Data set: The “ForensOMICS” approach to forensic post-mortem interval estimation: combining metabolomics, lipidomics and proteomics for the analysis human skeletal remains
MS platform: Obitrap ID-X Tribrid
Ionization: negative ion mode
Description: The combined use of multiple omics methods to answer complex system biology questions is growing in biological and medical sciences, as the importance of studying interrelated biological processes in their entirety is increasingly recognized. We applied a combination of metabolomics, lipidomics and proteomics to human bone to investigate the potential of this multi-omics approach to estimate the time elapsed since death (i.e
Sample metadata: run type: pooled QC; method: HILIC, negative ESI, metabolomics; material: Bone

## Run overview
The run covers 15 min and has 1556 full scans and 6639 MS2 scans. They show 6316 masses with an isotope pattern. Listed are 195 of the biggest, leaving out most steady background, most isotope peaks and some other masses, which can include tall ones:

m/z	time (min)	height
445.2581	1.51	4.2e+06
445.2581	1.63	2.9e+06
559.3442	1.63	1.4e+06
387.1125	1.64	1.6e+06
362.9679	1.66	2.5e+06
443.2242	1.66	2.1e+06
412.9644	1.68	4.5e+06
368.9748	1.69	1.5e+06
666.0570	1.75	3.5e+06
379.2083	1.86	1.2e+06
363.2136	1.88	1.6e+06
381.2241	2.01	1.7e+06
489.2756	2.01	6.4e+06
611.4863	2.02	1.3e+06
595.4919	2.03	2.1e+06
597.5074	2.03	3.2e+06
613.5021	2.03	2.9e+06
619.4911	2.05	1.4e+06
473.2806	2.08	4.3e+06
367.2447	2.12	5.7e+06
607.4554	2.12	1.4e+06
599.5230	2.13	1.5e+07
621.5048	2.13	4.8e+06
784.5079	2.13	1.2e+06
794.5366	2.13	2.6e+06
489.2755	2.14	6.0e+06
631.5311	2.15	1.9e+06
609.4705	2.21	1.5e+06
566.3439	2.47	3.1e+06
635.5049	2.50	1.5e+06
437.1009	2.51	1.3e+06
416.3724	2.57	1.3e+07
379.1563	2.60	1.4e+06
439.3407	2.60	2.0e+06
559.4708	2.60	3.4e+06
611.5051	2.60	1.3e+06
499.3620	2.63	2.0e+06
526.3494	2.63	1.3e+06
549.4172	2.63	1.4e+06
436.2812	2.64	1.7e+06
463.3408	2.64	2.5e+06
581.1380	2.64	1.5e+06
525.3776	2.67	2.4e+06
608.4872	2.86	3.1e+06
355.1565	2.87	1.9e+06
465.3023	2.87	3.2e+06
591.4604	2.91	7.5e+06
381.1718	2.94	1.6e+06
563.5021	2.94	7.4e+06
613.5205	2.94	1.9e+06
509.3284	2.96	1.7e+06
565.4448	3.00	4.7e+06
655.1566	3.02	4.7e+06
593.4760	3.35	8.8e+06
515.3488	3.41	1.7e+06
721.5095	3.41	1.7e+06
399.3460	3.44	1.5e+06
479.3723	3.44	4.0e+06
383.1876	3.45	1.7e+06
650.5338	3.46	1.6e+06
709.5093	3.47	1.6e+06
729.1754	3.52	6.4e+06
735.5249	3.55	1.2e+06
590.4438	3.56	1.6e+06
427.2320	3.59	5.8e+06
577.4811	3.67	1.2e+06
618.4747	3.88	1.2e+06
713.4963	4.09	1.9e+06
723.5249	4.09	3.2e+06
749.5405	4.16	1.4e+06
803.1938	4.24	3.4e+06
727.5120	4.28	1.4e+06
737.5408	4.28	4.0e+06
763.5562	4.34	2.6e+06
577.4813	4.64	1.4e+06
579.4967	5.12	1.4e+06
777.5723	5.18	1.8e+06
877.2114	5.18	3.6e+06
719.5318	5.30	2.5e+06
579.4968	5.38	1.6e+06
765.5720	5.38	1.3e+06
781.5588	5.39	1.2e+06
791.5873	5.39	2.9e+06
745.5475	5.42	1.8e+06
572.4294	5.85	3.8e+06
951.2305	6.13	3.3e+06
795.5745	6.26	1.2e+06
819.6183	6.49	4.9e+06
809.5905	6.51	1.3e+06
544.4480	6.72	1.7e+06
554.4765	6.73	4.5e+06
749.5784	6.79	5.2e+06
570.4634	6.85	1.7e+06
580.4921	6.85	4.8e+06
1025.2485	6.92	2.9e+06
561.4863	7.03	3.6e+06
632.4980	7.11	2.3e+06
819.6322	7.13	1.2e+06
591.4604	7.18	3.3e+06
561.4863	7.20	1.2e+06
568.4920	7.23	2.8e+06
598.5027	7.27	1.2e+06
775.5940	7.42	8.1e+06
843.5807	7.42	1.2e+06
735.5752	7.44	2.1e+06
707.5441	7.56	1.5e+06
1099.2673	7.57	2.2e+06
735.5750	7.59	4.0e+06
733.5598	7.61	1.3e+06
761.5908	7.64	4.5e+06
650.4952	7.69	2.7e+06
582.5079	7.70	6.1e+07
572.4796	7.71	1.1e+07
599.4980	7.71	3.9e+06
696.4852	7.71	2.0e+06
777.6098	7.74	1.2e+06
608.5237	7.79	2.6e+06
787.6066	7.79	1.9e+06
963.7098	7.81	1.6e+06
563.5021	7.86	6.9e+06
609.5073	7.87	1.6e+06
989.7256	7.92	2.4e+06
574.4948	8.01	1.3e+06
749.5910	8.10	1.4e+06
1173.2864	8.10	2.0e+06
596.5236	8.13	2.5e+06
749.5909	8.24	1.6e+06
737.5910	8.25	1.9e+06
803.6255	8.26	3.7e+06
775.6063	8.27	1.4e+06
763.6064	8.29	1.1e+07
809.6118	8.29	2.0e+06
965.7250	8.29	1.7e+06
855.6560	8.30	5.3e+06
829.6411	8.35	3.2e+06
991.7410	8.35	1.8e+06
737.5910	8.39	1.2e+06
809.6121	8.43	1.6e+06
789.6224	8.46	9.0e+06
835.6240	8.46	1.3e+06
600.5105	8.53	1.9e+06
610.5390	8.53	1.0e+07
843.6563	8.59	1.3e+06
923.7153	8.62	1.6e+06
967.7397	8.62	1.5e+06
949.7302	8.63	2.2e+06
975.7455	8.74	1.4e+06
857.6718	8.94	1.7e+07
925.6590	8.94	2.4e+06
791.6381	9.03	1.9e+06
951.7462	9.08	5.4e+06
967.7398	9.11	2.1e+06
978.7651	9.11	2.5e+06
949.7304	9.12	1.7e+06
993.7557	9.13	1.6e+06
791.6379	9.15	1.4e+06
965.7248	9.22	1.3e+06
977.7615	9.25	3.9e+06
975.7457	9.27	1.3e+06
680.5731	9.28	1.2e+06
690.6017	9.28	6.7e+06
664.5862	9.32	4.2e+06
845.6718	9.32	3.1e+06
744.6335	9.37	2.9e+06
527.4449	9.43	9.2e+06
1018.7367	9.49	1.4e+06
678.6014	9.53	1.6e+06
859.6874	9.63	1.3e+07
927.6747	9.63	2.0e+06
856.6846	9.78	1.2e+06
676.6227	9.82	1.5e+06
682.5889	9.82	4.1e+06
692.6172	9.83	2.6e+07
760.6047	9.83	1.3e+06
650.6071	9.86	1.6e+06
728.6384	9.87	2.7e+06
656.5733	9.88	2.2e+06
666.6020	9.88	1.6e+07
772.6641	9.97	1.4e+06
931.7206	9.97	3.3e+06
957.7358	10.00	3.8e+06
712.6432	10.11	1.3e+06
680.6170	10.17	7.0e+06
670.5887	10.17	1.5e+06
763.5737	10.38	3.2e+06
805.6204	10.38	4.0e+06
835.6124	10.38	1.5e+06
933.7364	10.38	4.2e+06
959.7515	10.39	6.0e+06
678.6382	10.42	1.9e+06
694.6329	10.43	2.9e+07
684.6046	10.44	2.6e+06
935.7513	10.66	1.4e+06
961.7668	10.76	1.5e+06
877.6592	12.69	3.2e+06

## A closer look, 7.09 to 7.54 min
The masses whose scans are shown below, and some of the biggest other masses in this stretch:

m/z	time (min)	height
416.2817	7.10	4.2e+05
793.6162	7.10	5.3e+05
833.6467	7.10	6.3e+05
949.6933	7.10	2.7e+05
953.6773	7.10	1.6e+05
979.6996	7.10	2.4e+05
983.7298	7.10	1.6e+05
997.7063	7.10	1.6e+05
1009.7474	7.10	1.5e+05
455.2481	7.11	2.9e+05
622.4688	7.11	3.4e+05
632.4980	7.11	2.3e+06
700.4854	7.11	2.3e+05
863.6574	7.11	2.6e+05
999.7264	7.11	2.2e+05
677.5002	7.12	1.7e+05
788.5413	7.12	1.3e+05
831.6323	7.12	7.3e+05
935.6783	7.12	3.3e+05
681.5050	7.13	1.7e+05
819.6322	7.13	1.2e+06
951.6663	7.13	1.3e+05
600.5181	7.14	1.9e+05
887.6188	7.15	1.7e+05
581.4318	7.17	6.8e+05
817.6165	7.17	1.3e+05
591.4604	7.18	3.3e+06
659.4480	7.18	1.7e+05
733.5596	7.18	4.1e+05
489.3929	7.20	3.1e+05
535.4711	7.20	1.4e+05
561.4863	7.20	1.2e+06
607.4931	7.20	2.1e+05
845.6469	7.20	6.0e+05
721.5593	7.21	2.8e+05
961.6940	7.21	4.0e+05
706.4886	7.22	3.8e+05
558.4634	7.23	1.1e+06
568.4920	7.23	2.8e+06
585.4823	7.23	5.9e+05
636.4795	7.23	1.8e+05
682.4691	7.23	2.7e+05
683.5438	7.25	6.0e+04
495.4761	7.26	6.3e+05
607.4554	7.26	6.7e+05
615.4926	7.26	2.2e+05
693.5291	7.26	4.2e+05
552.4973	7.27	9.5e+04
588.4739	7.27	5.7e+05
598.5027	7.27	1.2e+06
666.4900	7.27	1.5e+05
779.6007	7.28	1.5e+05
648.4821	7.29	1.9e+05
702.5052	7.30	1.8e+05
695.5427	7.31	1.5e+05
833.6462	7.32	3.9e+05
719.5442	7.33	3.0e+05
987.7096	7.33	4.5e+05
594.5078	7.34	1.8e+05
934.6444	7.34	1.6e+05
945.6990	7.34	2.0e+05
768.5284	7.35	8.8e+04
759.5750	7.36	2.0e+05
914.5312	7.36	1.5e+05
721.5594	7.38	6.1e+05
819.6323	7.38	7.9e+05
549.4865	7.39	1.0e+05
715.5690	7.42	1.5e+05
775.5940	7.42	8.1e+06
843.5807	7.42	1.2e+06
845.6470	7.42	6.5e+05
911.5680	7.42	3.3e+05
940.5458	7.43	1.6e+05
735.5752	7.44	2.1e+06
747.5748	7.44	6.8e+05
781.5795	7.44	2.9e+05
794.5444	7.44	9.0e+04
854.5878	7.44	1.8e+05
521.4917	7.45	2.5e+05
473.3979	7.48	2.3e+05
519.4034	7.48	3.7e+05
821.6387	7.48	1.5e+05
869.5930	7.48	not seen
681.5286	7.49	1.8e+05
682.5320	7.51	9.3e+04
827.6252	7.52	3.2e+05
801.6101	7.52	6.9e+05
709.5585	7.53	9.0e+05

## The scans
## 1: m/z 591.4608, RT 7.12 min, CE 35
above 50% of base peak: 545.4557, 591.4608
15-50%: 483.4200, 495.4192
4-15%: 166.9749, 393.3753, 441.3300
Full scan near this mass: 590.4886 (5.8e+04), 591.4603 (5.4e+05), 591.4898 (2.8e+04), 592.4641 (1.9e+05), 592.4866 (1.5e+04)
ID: Ion formula C36H63O6-; adduct and structure open. Estimated probability 1.00. Likely class: Prenol lipids.
Peak formulas, by exact mass: 393.3753 C26H49O2-; 483.4200 C33H55O2-; 495.4192 C34H55O2-; 545.4557 C35H61O4- (loss of CH2O2); 591.4608 C36H63O6- precursor

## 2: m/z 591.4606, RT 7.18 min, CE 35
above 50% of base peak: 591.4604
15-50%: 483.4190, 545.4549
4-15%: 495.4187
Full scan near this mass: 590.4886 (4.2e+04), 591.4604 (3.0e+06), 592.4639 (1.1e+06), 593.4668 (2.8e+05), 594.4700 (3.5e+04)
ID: Ion formula C36H63O6-; adduct and structure open. Estimated probability 1.00.
Peak formulas, by exact mass: 483.4190 C33H55O2-; 495.4187 C34H55O2-; 545.4549 C35H61O4- (loss of CH2O2); 591.4604 C36H63O6- precursor

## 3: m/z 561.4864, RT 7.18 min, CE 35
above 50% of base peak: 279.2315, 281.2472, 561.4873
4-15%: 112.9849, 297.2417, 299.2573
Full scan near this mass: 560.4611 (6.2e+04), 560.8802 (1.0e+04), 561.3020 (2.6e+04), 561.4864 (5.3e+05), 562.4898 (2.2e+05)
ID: Ion formula C36H65O4-; adduct and structure open. Estimated probability 1.00. Likely class: Fatty Acyls.
Peak formulas, by exact mass: 279.2315 C18H31O2-; 281.2472 C18H33O2-; 297.2417 C18H33O3-; 299.2573 C18H35O3-; 561.4873 C36H65O4- precursor

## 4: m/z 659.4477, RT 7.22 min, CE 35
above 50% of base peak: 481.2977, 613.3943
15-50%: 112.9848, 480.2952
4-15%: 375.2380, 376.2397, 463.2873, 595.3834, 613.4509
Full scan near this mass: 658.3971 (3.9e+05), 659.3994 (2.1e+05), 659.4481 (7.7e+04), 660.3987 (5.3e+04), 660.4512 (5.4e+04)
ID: Elutes with scan 1, and the two masses fit one molecule, C35H62O4, as [M+HCOO]- there and [M+HCOO+HCOONa]- here. So this ion is probably C37H64NaO8-.

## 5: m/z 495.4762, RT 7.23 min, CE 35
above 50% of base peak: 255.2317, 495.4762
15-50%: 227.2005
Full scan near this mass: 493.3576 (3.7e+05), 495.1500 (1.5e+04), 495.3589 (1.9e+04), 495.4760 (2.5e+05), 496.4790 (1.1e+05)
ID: Ion C32H63O3-, likely [M-H]- of C32H64O3; structure open. Estimated probability 0.86. Likely class: Fatty Acyls. This scan alone may not settle the call.
Structure candidates for C32H64O3 [M-H]-, most likely first: 12-hydroxyoctadecyl tetradecanoate, CCCCCCCCCCCCCC(=O)OCCCCCCCCCCCC(O)CCCCCC 0.05; 7-hydroxyoctadecyl tetradecanoate, CCCCCCCCCCCCCC(=O)OCCCCCCC(O)CCCCCCCCCCC 0.03; something else 0.92
Peak formulas, by exact mass: 227.2005 C14H27O2-; 255.2317 C16H31O2-; 495.4762 C32H63O3- precursor

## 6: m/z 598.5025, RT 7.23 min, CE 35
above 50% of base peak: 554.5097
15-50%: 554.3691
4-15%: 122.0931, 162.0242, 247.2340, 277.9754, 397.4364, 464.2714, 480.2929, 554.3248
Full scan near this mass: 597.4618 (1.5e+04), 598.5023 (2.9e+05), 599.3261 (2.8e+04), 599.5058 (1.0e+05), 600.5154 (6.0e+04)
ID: Ion formula C35H68NO6-; adduct and structure open. This scan alone may not settle the call. Estimated probability 0.98.
Peak formulas, by exact mass: 397.4364 C27H57O-; 554.5097 C34H68NO4- (loss of CO2)

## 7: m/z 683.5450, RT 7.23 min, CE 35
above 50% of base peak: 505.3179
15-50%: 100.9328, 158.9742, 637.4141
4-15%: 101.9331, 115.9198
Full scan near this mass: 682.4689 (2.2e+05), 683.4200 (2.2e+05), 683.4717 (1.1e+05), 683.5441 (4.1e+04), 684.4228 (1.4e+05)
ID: Best ion formula, uncertain: C40H75O8-. Some main peaks are unassigned, so the spectrum may be mixed. The spectrum may be mixed.

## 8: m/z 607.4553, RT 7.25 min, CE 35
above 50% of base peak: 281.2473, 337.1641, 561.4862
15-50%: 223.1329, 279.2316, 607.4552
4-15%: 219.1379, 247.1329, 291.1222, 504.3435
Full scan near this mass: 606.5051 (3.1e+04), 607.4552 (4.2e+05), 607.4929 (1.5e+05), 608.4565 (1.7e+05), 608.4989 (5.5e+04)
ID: Ion C36H63O7-, likely [M-H]- of C36H64O7; structure open. Estimated probability 0.77.
Peak formulas, by exact mass: 219.1379 C14H19O2-; 223.1329 C13H19O3-; 247.1329 C15H19O3-; 279.2316 C18H31O2-; 281.2473 C18H33O2-; 291.1222 C16H19O5-; 337.1641 C18H25O6-; 607.4552 C36H63O7- precursor

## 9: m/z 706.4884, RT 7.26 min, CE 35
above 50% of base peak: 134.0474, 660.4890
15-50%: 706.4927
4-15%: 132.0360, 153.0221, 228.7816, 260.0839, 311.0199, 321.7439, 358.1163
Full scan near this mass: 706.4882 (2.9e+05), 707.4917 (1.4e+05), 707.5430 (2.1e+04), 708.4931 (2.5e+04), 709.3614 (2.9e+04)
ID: Best ion formula, uncertain: C41H64N5O5-. This scan alone may not settle the call. Estimated probability 0.69.
Structure candidates for C40H63N5O3 [M+HCOO]-, most likely first: adenosylhopane, CC(CCC1OC(n2cnc3c(N)ncnc32)C(O)C1O)C1CCC2(C)C1CCC1(C)C2CCC2C3(C)CCCC(C)(C)C3CCC21C 0.20; something else 0.80
Peak formulas, by exact mass: 134.0474 C5H4N5-; 660.4890 C40H62N5O3- (loss of CH2O2); 706.4927 C41H64N5O5- precursor

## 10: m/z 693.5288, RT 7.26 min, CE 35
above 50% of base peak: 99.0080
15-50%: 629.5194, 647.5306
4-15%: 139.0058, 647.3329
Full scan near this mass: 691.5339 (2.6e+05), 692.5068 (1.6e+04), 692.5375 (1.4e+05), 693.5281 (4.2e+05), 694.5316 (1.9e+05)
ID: Ion C41H73O8-, likely [M-H]- of C41H74O8; structure open. This scan alone may not settle the call. Estimated probability 0.86.
Peak formulas, by exact mass: 99.0080 C4H3O3-

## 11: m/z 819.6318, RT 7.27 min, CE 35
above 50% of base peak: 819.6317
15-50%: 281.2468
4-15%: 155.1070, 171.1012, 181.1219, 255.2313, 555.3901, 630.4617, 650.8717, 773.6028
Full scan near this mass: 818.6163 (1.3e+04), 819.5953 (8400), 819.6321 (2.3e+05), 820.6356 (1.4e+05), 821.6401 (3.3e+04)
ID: Best ion formula, uncertain: C49H87O9-.
Peak formulas, by exact mass: 155.1070 C9H15O2-; 171.1012 C9H15O3-; 181.1219 C11H17O2-; 255.2313 C16H31O2-; 281.2468 C18H33O2-; 555.3901 C31H55O8-; 819.6317 C49H87O9- precursor

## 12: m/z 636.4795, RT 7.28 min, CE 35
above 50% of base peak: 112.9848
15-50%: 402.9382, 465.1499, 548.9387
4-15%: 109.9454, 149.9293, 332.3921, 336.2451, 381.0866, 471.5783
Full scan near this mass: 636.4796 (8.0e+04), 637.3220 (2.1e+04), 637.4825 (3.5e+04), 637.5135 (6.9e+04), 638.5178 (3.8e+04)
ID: Best ion formula, uncertain: C35H67NNaO7-. Another ion of the same compound would help confirm this. Estimated probability 0.71.
Peak formulas, by exact mass: 112.9848 C2H2NaO4-

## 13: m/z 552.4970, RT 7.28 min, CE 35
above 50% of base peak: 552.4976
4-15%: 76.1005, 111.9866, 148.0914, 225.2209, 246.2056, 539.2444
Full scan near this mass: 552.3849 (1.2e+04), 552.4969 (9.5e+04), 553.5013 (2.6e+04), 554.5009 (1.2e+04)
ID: Appears at about the same time as scan 6, and together they fit one molecule, C34H67NO4, as [M+HCOO]- there and [M-H]- here. So this ion is probably C34H66NO4-.

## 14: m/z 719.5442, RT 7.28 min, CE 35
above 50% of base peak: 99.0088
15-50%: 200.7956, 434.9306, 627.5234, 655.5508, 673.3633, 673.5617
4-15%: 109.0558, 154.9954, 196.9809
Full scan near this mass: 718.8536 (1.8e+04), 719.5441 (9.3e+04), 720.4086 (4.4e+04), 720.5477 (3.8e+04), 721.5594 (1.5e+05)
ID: Best ion formula, uncertain: C43H75O8-.

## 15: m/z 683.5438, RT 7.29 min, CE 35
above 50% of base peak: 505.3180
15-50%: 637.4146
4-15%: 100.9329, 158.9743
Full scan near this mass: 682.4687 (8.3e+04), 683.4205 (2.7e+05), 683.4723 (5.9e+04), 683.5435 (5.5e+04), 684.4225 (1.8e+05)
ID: Best ion formula, uncertain: C40H75O8-. Some main peaks are unassigned, so the spectrum may be mixed. The spectrum may be mixed.

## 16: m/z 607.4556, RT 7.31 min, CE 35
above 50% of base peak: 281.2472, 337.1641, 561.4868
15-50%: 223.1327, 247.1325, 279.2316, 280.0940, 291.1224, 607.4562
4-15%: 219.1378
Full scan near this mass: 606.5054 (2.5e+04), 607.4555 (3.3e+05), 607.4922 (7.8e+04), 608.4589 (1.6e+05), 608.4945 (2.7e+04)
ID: Ion C36H63O7-, likely [M-H]- of C36H64O7; structure open. Estimated probability 0.77.
Peak formulas, by exact mass: 219.1378 C14H19O2-; 223.1327 C13H19O3-; 247.1325 C15H19O3-; 279.2316 C18H31O2-; 281.2472 C18H33O2-; 291.1224 C16H19O5-; 337.1641 C18H25O6-; 607.4562 C36H63O7- precursor

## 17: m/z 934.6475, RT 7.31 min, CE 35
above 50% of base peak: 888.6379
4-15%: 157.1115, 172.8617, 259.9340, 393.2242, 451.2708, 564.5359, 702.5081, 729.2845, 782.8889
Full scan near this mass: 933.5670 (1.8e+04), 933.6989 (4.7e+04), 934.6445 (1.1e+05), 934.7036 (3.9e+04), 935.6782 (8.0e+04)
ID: A weak lead: Hex2Cer 36:1;O2, C48H91NO13, [M+HCOO]-. Estimated probability 0.52.
Peak formulas, by exact mass: 451.2708 C25H39O7-; 564.5359 C36H70NO3-; 702.5081 C38H72NO10-; 888.6379 C48H90NO13- (loss of CH2O2)

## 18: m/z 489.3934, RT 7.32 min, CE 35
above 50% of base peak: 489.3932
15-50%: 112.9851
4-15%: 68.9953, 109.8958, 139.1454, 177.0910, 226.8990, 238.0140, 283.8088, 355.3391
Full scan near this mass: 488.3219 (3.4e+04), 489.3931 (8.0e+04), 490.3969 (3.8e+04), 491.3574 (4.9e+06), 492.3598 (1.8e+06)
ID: Best ion formula, uncertain: C31H53O4-. This scan alone may not settle the call.

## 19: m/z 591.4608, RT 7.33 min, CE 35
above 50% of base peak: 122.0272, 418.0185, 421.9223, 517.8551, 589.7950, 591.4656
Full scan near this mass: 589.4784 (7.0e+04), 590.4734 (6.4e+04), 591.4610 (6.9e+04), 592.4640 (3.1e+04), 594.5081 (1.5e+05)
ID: Best ion formula, uncertain: C36H63O6-. This scan alone may not settle the call. Some main peaks are unassigned, so the spectrum may be mixed.

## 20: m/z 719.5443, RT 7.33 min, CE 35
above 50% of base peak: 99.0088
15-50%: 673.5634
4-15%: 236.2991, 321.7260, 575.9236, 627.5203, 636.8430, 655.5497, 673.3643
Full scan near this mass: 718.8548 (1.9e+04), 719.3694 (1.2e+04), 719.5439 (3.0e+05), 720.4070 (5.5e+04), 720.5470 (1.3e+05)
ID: Best ion formula, uncertain: C43H75O8-.
Peak formulas, by exact mass: 99.0088 C4H3O3-; 627.5203 C37H71O7- (loss of C6H4O)

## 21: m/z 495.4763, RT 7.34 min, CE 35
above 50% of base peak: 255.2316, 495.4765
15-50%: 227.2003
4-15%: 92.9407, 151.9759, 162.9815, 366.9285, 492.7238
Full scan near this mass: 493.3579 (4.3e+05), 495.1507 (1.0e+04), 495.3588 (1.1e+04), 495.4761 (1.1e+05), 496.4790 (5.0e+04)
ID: Ion C32H63O3-, likely [M-H]- of C32H64O3; structure open. This scan alone may not settle the call. Estimated probability 0.86.
Structure candidates for C32H64O3 [M-H]-, most likely first: 12-hydroxyoctadecyl tetradecanoate, CCCCCCCCCCCCCC(=O)OCCCCCCCCCCCC(O)CCCCCC 0.05; 7-hydroxyoctadecyl tetradecanoate, CCCCCCCCCCCCCC(=O)OCCCCCCC(O)CCCCCCCCCCC 0.03; something else 0.92
Peak formulas, by exact mass: 227.2003 C14H27O2-; 255.2316 C16H31O2-; 495.4765 C32H63O3- precursor

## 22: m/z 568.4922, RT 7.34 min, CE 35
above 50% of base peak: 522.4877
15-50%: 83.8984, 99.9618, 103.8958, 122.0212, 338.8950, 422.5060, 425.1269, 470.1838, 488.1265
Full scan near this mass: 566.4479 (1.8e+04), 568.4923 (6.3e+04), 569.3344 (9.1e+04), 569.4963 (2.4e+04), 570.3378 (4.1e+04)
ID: Best ion formula, uncertain: C34H66NO5-. Some main peaks are unassigned, so the spectrum may be mixed.

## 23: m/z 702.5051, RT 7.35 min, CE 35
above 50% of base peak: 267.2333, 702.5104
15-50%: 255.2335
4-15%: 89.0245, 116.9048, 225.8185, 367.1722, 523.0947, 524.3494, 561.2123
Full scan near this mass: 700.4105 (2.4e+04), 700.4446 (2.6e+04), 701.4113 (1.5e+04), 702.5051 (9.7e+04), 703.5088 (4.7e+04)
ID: Ion C38H73NO8P-, likely [M-H]- of C38H74NO8P; structure open. Estimated probability 0.74.
Peak formulas, by exact mass: 89.0245 C3H5O3-; 255.2335 C16H31O2-; 267.2333 C17H31O2-; 702.5104 C38H73NO8P- precursor

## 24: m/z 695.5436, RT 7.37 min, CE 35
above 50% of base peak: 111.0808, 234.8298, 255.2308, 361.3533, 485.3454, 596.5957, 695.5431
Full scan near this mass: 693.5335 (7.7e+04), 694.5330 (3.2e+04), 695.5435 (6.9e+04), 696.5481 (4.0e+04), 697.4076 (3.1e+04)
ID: Ion C41H75O8-, likely [M-H]- of C41H76O8; structure open. This scan alone may not settle the call. Estimated probability 0.91.
Peak formulas, by exact mass: 111.0808 C7H11O-; 255.2308 C16H31O2-; 485.3454 C27H49O7-; 695.5431 C41H75O8- precursor

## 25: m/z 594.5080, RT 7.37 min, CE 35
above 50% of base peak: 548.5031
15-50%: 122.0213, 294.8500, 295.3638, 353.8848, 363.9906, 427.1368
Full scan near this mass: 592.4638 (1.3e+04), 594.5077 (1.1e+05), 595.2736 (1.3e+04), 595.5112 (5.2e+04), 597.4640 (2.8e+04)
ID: Best ion formula, uncertain: C36H68NO5-. Estimated probability 0.76.
Peak formulas, by exact mass: 548.5031 C35H66NO3- (loss of CH2O2)

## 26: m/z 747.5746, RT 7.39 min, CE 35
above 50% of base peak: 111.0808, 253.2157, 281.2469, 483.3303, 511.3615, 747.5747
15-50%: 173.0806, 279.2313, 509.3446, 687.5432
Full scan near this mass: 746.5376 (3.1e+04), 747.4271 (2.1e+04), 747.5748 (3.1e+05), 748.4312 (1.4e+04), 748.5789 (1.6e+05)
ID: Ion C45H79O8-, likely [M-H]- of C45H80O8; structure open. Estimated probability 0.87.
Peak formulas, by exact mass: 111.0808 C7H11O-; 173.0806 C8H13O4-; 253.2157 C16H29O2-; 279.2313 C18H31O2-; 281.2469 C18H33O2-; 483.3303 C27H47O7-; 509.3446 C29H49O7-; 511.3615 C29H51O7-; 747.5747 C45H79O8- precursor

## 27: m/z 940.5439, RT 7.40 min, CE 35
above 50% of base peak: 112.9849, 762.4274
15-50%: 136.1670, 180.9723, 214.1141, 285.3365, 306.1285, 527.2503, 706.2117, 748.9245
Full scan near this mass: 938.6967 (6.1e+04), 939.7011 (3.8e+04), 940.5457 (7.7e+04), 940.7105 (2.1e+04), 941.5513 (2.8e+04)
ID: Best ion formula, uncertain: C52H78NO14-. This scan alone may not settle the call. Some main peaks are unassigned, so the spectrum may be mixed.

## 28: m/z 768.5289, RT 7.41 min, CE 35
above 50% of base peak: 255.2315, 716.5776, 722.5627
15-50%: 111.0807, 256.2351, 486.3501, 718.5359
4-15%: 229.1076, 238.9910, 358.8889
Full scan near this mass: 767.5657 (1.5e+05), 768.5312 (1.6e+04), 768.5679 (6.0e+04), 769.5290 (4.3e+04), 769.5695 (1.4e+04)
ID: No formula scored well. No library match. The spectrum may be mixed.

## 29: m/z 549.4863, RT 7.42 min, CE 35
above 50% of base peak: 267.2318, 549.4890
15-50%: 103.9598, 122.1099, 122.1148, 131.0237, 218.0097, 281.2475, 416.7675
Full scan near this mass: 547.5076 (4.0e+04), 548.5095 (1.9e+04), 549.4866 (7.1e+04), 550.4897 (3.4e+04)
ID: Best ion formula, uncertain: C35H65O4-. Estimated probability 0.75.
Peak formulas, by exact mass: 267.2318 C17H31O2-; 281.2475 C18H33O2-; 549.4890 C35H65O4- precursor

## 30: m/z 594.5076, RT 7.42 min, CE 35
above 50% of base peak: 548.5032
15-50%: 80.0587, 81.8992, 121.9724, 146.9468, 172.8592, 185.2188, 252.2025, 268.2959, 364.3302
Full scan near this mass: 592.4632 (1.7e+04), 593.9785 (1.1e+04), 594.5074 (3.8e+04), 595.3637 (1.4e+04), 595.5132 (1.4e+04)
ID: Best ion formula, uncertain: C36H68NO5-. Some main peaks are unassigned, so the spectrum may be mixed.

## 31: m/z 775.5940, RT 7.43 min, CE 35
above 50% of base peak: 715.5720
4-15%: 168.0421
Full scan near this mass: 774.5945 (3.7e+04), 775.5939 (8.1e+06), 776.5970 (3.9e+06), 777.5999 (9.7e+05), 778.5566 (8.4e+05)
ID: Lipid SM 36:1;O2 (C41H83N2O6P, [M+HCOO]-); chains and positions are not fixed. Estimated probability 0.96.
Peak formulas, by exact mass: 168.0421 C4H11NO4P-; 715.5720 C40H80N2O6P- (loss of C2H4O2)

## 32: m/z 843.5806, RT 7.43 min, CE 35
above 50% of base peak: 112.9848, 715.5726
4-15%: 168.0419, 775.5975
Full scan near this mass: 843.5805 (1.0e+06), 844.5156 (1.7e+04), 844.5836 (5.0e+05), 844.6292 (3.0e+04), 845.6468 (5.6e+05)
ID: Elutes with scan 31, and together they fit one molecule, C41H83N2O6P, as [M+HCOO]- there and [M+HCOO+HCOONa]- here. The ion is then C43H85N2NaO10P-.
Peak formulas, by exact mass: 112.9848 C2H2NaO4-

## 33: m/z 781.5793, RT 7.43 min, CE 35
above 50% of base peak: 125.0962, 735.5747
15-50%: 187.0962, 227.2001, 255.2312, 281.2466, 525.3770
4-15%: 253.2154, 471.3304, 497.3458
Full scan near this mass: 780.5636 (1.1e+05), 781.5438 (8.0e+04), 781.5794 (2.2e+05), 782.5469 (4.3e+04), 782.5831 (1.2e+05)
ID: Best ion formula, uncertain: C45H81O10-. Estimated probability 0.75.
Peak formulas, by exact mass: 125.0962 C8H13O-; 187.0962 C9H15O4-; 227.2001 C14H27O2-; 253.2154 C16H29O2-; 255.2312 C16H31O2-; 281.2466 C18H33O2-; 471.3304 C26H47O7-; 497.3458 C28H49O7-; 525.3770 C30H53O7-; 735.5747 C44H79O8- (loss of CH2O2)

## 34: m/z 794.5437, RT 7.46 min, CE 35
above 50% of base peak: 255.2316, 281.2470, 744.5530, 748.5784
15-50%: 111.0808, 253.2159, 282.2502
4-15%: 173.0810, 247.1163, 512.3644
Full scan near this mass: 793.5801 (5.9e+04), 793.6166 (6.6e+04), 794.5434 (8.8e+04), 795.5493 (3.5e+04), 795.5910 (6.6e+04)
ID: Best ion formula, uncertain: C42H82ClNO8P-. Estimated probability 0.58.
Peak formulas, by exact mass: 111.0808 C7H11O-; 173.0810 C8H13O4-; 253.2159 C16H29O2-; 255.2316 C16H31O2-; 281.2470 C18H33O2-; 512.3644 C26H56ClNO4P-

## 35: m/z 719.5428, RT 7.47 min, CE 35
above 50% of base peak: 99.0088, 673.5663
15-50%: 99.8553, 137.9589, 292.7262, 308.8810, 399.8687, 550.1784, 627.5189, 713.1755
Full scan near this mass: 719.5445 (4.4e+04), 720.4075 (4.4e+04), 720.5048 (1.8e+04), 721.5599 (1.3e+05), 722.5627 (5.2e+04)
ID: Best ion formula, uncertain: C43H75O8-. This scan alone may not settle the call. Some main peaks are unassigned, so the spectrum may be mixed.

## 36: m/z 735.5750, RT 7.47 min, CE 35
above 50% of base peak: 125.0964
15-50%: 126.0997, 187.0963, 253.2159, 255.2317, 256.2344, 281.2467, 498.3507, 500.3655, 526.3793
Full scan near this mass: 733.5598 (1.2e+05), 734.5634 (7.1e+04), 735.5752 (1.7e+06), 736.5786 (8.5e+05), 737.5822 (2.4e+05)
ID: Best ion formula, uncertain: C44H79O8-.
Peak formulas, by exact mass: 125.0964 C8H13O-; 187.0963 C9H15O4-; 253.2159 C16H29O2-; 255.2317 C16H31O2-; 281.2467 C18H33O2-

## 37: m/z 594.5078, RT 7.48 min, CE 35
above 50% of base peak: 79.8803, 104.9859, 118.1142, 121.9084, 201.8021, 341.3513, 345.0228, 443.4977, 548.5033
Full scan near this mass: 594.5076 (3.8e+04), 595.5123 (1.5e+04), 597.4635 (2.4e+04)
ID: Best ion formula, uncertain: C36H68NO5-. Some main peaks are unassigned, so the spectrum may be mixed.

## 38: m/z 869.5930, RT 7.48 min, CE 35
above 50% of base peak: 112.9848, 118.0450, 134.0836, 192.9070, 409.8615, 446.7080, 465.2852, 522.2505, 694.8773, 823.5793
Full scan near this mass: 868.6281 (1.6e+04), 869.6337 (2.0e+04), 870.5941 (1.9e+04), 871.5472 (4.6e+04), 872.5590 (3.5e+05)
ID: Best ion formula, uncertain: C45H87N2NaO10P-. Another ion of the same compound would help confirm this.

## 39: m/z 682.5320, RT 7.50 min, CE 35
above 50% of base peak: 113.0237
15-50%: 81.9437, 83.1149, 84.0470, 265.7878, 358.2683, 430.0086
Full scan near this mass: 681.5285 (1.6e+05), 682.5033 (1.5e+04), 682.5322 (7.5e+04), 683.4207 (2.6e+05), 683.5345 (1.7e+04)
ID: Reads as inorganic or metal-containing ion. This scan alone may not settle the call. Estimated probability 0.78.

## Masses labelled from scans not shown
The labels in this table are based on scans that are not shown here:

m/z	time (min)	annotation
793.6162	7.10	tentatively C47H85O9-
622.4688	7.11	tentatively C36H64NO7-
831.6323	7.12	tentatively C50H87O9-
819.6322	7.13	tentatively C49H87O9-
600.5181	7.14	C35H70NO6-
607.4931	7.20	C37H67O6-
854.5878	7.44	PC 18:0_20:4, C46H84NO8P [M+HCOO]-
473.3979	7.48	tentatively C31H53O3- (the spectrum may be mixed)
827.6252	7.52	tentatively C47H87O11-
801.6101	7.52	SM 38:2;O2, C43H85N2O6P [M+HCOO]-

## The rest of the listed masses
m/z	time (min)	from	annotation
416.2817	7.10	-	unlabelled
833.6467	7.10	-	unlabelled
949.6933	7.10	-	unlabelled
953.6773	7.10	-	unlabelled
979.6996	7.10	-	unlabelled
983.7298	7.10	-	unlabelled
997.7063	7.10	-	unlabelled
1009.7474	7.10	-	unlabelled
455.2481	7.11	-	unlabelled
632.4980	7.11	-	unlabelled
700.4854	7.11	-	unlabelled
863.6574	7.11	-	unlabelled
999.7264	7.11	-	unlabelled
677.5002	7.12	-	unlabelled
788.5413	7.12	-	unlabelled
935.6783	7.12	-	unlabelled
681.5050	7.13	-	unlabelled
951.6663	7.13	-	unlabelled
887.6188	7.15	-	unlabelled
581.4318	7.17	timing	probably [M+Cl]- of the molecule that gives 591.4604 (C35H62O4)
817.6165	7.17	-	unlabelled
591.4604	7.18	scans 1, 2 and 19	C36H63O6-, which with 581.4318 and 659.4480 fits [M+HCOO]- of C35H62O4
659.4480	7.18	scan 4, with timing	probably [M+HCOO+HCOONa]- of the molecule that gives 591.4604 (C35H62O4)
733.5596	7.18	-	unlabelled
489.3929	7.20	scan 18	tentatively C31H53O4-
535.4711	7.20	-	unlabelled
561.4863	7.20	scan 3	C36H65O4-
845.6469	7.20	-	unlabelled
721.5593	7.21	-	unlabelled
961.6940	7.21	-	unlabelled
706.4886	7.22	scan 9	tentatively C41H64N5O5-
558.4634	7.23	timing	probably [M+Cl]- of the molecule that gives 568.4920 (tentatively C33H65NO3)
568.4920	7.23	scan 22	tentatively C34H66NO5- (the spectrum may be mixed), which with 558.4634, 585.4823 and 636.4795 fits [M+HCOO]- of C33H65NO3
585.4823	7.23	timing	probably [M+NO3]- of the molecule that gives 568.4920 (tentatively C33H65NO3)
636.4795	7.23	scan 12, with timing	probably [M+HCOO+HCOONa]- of the molecule that gives 568.4920 (tentatively C33H65NO3)
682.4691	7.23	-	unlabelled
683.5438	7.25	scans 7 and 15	tentatively C40H75O8- (the spectrum may be mixed)
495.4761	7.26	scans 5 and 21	probably C32H64O3 [M-H]-
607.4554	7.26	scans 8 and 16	probably C36H64O7 [M-H]-
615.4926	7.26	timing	probably [M+NO3]- of the molecule that gives 598.5027 (C34H67NO4)
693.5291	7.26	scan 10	probably C41H74O8 [M-H]-
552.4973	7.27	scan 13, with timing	probably [M-H]- of the molecule that gives 598.5027 (C34H67NO4)
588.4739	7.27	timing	probably [M+Cl]- of the molecule that gives 598.5027 (C34H67NO4)
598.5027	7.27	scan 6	probably C35H68NO6-, which with 552.4973, 588.4739, 615.4926 and 666.4900 fits [M+HCOO]- of C34H67NO4
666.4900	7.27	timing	probably [M+HCOO+HCOONa]- of the molecule that gives 598.5027 (C34H67NO4)
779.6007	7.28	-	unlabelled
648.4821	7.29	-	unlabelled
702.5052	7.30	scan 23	probably C38H74NO8P [M-H]-
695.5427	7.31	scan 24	probably C41H76O8 [M-H]-
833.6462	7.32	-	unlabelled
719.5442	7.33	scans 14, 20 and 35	tentatively C43H75O8-
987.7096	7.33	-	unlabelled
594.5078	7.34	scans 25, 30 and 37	tentatively C36H68NO5-
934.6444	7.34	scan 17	tentatively Hex2Cer 36:1;O2, C48H91NO13 [M+HCOO]-
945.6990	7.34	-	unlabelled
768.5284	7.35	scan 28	unlabelled
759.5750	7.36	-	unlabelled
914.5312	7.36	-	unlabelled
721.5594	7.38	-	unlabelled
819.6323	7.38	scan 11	tentatively C49H87O9-
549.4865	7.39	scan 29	tentatively C35H65O4-
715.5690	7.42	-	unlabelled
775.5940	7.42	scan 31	SM 36:1;O2, C41H83N2O6P [M+HCOO]-
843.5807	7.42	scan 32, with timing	probably [M+HCOO+HCOONa]- of the molecule that gives 775.5940 (SM 36:1;O2)
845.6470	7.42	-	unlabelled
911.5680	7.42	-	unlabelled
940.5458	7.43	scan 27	tentatively C52H78NO14- (the spectrum may be mixed)
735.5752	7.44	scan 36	tentatively C44H79O8-
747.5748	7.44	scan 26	probably C45H80O8 [M-H]-
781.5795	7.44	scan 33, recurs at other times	tentatively C45H81O10- (perhaps background, or a peak's tail)
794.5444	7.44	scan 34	tentatively C42H82ClNO8P-
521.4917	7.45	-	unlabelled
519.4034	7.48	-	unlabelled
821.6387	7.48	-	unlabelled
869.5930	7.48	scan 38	tentatively C45H87N2NaO10P- (not in the survey scan, so doubtful)
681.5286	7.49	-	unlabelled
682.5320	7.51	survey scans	probably an isotope peak of 681.5286
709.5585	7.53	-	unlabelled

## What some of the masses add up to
- At 7.18 min, 3 masses probably come from one molecule, C35H62O4: 591.4604 [M+HCOO]-, 581.4318 [M+Cl]- and 659.4480 [M+HCOO+HCOONa]-.
- At 7.23 min, 4 masses probably come from one molecule, C33H65NO3: 568.4920 [M+HCOO]-, 558.4634 [M+Cl]-, 585.4823 [M+NO3]- and 636.4795 [M+HCOO+HCOONa]-.
- At 7.27 min, 5 masses probably come from one molecule, C34H67NO4: 598.5027 [M+HCOO]-, 552.4973 [M-H]-, 588.4739 [M+Cl]-, 615.4926 [M+NO3]- and 666.4900 [M+HCOO+HCOONa]-.
- At 7.42 min, 2 masses probably come from one molecule, SM 36:1;O2 (C41H83N2O6P): 775.5940 [M+HCOO]- and 843.5807 [M+HCOO+HCOONa]-.